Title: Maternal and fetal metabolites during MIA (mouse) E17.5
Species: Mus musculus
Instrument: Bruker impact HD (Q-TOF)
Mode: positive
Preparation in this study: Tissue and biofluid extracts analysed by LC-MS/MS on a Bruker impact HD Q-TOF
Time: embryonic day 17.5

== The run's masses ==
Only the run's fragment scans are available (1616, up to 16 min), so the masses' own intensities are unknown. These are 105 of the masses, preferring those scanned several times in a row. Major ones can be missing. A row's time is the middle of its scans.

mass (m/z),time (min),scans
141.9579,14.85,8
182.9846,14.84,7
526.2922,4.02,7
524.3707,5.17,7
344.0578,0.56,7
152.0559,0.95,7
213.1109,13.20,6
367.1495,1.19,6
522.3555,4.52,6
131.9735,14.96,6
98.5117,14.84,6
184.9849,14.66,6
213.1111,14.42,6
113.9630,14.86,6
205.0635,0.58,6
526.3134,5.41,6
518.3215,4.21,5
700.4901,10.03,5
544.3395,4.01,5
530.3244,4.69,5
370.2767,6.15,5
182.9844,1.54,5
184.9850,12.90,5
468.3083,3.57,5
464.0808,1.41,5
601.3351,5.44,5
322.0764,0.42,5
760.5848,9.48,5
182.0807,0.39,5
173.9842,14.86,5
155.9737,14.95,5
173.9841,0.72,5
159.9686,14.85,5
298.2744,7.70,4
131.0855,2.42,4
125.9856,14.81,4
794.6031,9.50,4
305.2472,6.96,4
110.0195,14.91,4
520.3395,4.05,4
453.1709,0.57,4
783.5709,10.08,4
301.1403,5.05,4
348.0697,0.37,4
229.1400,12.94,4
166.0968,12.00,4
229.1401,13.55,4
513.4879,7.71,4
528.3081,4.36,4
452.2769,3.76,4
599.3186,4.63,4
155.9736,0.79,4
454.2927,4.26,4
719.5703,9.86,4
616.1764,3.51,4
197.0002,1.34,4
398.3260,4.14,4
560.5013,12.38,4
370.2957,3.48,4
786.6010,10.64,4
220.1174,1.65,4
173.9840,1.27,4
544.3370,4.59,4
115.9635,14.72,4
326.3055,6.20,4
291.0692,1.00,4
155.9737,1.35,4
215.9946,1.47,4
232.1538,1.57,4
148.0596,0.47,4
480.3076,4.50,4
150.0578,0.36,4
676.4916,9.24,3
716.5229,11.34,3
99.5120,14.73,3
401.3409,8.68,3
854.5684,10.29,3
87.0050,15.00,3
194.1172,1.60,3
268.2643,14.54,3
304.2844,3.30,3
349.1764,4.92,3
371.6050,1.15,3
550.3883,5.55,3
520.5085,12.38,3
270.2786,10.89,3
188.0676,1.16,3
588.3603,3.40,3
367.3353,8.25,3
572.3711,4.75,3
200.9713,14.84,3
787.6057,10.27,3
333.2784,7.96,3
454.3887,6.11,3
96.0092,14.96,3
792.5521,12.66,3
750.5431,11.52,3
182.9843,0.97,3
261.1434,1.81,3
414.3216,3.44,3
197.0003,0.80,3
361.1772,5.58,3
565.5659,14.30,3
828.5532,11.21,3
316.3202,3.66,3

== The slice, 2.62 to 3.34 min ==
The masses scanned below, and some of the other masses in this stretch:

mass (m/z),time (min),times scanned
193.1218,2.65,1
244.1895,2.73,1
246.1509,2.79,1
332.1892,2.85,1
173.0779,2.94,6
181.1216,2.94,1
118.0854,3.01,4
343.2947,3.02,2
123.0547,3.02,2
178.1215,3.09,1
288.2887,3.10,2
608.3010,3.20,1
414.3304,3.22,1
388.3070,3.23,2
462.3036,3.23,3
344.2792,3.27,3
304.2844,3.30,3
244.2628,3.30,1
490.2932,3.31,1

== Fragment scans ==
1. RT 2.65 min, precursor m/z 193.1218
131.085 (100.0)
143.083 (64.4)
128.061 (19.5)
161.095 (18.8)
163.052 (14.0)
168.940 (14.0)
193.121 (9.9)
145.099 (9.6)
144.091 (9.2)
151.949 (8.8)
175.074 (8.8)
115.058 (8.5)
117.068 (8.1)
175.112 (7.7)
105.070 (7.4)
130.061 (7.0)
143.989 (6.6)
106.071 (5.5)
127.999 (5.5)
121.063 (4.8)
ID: Ion formula probably C12H17O2+. Another ion of the same compound would help confirm this. (p = 0.86).
Peaks:
  193.121 C12H17O2+ (precursor)
  161.095 C11H13O+
  131.085 C10H11+
  128.061 C10H8+•
  105.070 C8H9+

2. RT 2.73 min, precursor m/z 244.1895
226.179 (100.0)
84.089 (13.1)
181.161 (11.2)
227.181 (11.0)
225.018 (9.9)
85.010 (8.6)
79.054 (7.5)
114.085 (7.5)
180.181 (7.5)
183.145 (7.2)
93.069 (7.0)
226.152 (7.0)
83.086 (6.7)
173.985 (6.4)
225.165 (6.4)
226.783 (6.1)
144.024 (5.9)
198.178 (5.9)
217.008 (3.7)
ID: C13H26NO3+; most likely C13H25NO3 as [M+H]+. No structure assigned. A better scan would help confirm this. (p = 0.84).
Peaks:
  226.179 C13H24NO2+
  93.069 C7H9+
  83.086 C6H11+
  79.054 C6H7+

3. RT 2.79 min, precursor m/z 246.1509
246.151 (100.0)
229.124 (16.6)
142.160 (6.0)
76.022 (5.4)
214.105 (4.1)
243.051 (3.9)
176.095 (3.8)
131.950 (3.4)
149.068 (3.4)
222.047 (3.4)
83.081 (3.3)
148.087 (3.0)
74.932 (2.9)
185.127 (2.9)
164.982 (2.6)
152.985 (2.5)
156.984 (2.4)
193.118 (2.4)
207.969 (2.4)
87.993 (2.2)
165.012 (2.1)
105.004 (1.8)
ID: Ion formula probably C12H24NO2S+. A better scan would help confirm this.

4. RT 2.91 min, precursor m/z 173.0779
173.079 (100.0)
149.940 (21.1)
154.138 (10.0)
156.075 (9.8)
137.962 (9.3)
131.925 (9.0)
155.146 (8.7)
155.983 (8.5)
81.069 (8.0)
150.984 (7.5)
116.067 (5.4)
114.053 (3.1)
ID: Ion formula probably C6H14NaO4+. Another ion of the same compound would help confirm this.

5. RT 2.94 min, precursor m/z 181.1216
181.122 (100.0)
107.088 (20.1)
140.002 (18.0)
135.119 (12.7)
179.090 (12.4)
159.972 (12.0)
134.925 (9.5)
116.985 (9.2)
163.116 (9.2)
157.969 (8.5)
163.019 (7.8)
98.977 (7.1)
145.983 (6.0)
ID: Composition C11H17O2+; not identified further. A better scan would help confirm this.

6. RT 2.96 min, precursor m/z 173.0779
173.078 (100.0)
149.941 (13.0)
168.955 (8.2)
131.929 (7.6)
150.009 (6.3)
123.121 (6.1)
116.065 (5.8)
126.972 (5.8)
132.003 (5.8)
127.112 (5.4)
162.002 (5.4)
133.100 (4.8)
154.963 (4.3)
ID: Ion formula probably C6H14NaO4+. Another ion of the same compound would help confirm this.

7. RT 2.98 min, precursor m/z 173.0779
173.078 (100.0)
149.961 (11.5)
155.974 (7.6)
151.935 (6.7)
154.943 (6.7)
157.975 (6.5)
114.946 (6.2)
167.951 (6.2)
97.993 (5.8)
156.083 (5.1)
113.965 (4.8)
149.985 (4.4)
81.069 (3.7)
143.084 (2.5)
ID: Ion formula probably C6H14NaO4+. Another ion of the same compound would help confirm this.

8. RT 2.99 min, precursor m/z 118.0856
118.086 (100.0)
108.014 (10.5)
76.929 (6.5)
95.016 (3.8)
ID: Ion formula probably C5H12NO2+. A better scan would help confirm this.

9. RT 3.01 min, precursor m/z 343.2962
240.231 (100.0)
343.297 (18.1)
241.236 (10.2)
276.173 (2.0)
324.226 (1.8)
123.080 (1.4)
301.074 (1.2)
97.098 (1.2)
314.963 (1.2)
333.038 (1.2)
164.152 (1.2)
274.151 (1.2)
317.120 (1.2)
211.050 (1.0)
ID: Composition C19H39N2O3+; not identified further. (p = 1.00). Likely class: Carboxylic acids and derivatives.
Peaks:
  343.297 C19H39N2O3+ (precursor)
  240.231 C15H30NO+

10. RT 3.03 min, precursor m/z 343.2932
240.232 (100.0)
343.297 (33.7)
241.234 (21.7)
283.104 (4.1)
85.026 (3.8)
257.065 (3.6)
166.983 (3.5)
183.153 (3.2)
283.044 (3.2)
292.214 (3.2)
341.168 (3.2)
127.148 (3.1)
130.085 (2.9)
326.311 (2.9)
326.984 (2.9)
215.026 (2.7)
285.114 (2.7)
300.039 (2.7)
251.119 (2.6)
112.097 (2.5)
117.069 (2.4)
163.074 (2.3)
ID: Composition C19H39N2O3+; not identified further. A better scan would help confirm this. (p = 0.98).
Peaks:
  343.297 C19H39N2O3+ (precursor)
  240.232 C15H30NO+

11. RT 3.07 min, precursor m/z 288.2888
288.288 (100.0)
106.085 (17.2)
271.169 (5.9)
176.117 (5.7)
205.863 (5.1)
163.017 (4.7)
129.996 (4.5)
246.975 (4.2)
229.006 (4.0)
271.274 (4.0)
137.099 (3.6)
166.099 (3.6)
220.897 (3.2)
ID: Composition C17H38NO2+; not identified further. A better scan would help confirm this.

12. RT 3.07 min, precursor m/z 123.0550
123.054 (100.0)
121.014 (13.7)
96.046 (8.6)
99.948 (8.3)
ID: C6H7N2O+; most likely C6H6N2O as [M+H]+. No structure assigned.

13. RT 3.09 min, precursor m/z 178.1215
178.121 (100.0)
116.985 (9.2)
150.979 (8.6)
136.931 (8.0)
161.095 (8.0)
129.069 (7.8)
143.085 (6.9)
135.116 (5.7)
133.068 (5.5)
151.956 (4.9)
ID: Ion formula probably C11H16NO+. A better scan would help confirm this.

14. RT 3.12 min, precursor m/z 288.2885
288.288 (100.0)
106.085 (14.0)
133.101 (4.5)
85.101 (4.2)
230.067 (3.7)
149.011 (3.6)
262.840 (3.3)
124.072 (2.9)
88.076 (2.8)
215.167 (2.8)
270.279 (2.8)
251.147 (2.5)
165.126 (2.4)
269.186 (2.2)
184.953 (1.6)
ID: Ion formula probably C17H38NO2+.

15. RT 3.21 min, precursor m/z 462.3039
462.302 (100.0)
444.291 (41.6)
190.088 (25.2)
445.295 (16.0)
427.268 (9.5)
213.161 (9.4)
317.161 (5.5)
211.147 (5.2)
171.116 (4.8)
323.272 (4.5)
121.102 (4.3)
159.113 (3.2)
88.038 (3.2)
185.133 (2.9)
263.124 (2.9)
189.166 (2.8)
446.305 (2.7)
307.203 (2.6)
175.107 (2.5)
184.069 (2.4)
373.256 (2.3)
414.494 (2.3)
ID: Ion formula probably C27H44NO3S+. (p = 0.50).
Peaks:
  462.302 C27H44NO3S+ (precursor)
  444.291 C27H42NO2S+
  373.256 C24H37OS+
  323.272 C24H35+
  211.147 C16H19+
  190.088 C8H16NO2S+
  189.166 C11H25S+
  171.116 C13H15+
  121.102 C9H13+

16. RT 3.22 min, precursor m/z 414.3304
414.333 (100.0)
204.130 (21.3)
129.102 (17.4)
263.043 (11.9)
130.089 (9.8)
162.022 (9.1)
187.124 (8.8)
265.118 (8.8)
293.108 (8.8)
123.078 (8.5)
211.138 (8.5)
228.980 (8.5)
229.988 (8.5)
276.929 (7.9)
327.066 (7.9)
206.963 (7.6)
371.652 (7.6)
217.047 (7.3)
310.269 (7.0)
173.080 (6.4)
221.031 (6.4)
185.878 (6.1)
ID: By mass alone: 129.102 C6H13N2O+. Formula: undetermined. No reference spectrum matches.

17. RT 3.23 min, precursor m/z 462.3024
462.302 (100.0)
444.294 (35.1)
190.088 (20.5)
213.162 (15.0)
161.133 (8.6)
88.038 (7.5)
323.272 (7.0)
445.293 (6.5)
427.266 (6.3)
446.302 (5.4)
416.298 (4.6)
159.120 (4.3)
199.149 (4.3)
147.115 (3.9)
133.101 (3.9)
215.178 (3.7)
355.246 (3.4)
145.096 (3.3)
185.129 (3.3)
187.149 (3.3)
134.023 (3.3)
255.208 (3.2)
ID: By mass alone: 145.096 C6H13N2O2+, 133.101 C10H13+. Formula: undetermined. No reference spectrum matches.

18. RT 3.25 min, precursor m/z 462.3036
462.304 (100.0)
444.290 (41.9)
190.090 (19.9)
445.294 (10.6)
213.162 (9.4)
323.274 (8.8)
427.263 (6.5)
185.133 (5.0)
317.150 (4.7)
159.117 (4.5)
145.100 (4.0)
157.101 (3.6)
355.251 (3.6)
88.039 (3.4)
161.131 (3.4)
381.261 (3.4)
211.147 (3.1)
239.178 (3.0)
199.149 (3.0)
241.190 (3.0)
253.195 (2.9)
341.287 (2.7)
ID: Ion formula probably C27H44NO3S+. (p = 0.50).
Peaks:
  462.304 C27H44NO3S+ (precursor)
  444.290 C27H42NO2S+
  427.263 C27H39O2S+
  381.261 C26H37S+
  341.287 C21H41OS+
  253.195 C19H25+
  239.178 C18H23+
  213.162 C16H21+
  211.147 C16H19+
  161.131 C12H17+
  159.117 C12H15+
  157.101 C12H13+
  145.100 C11H13+
  88.039 C3H6NO2+

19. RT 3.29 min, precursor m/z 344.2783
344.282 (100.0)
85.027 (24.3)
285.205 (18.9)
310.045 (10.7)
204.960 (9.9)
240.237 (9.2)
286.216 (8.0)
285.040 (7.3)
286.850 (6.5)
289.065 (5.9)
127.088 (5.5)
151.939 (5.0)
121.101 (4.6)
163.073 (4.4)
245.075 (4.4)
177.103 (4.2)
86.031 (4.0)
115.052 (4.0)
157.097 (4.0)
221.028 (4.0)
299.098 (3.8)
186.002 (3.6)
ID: Losses from the precursor: C3H9N to 285.205. By mass alone: 121.101 C9H13+. Formula: undetermined. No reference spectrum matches.

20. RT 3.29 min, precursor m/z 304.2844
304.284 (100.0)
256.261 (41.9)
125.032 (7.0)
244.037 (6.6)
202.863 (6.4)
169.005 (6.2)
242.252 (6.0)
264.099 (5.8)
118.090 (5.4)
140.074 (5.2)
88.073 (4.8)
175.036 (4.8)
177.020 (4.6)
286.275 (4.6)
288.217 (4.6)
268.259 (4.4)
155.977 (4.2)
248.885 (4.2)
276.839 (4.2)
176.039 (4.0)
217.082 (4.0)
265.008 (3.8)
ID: Ion formula probably C17H38NO3+.

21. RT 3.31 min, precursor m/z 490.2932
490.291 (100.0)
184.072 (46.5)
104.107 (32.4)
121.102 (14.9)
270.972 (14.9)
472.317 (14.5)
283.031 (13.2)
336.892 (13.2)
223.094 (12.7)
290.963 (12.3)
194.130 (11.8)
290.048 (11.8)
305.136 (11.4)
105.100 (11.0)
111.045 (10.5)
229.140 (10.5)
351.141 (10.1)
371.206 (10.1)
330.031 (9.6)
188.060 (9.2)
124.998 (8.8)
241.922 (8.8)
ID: Fragments are those of a lysophosphatidylcholine. Mass fits LPC 16:3, C24H44NO7P, as [M+H]+.
Peaks:
  490.291 C24H45NO7P+ (precursor)
  184.072 C5H15NO4P+
  104.107 C5H14NO+

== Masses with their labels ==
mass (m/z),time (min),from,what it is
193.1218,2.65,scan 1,tentatively C12H17O2+
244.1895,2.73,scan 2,probably C13H25NO3 [M+H]+
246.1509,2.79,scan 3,tentatively C12H24NO2S+
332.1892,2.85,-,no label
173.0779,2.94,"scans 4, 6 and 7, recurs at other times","tentatively C6H14NaO4+ (perhaps background, or a peak's tail)"
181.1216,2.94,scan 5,probably C11H17O2+
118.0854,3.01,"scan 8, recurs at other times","tentatively C5H12NO2+ (perhaps background, or a peak's tail)"
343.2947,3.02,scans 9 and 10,C19H39N2O3+
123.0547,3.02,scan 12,probably C6H6N2O [M+H]+
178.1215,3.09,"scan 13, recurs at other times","tentatively C11H16NO+ (perhaps background, or a peak's tail)"
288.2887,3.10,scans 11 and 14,probably C17H38NO2+
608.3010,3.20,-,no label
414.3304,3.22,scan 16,no label
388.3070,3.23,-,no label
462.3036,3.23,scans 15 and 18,tentatively C27H44NO3S+
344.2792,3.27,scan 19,no label
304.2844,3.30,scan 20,tentatively C17H38NO3+
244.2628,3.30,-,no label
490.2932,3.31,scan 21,"LPC 16:3, C24H44NO7P [M+H]+"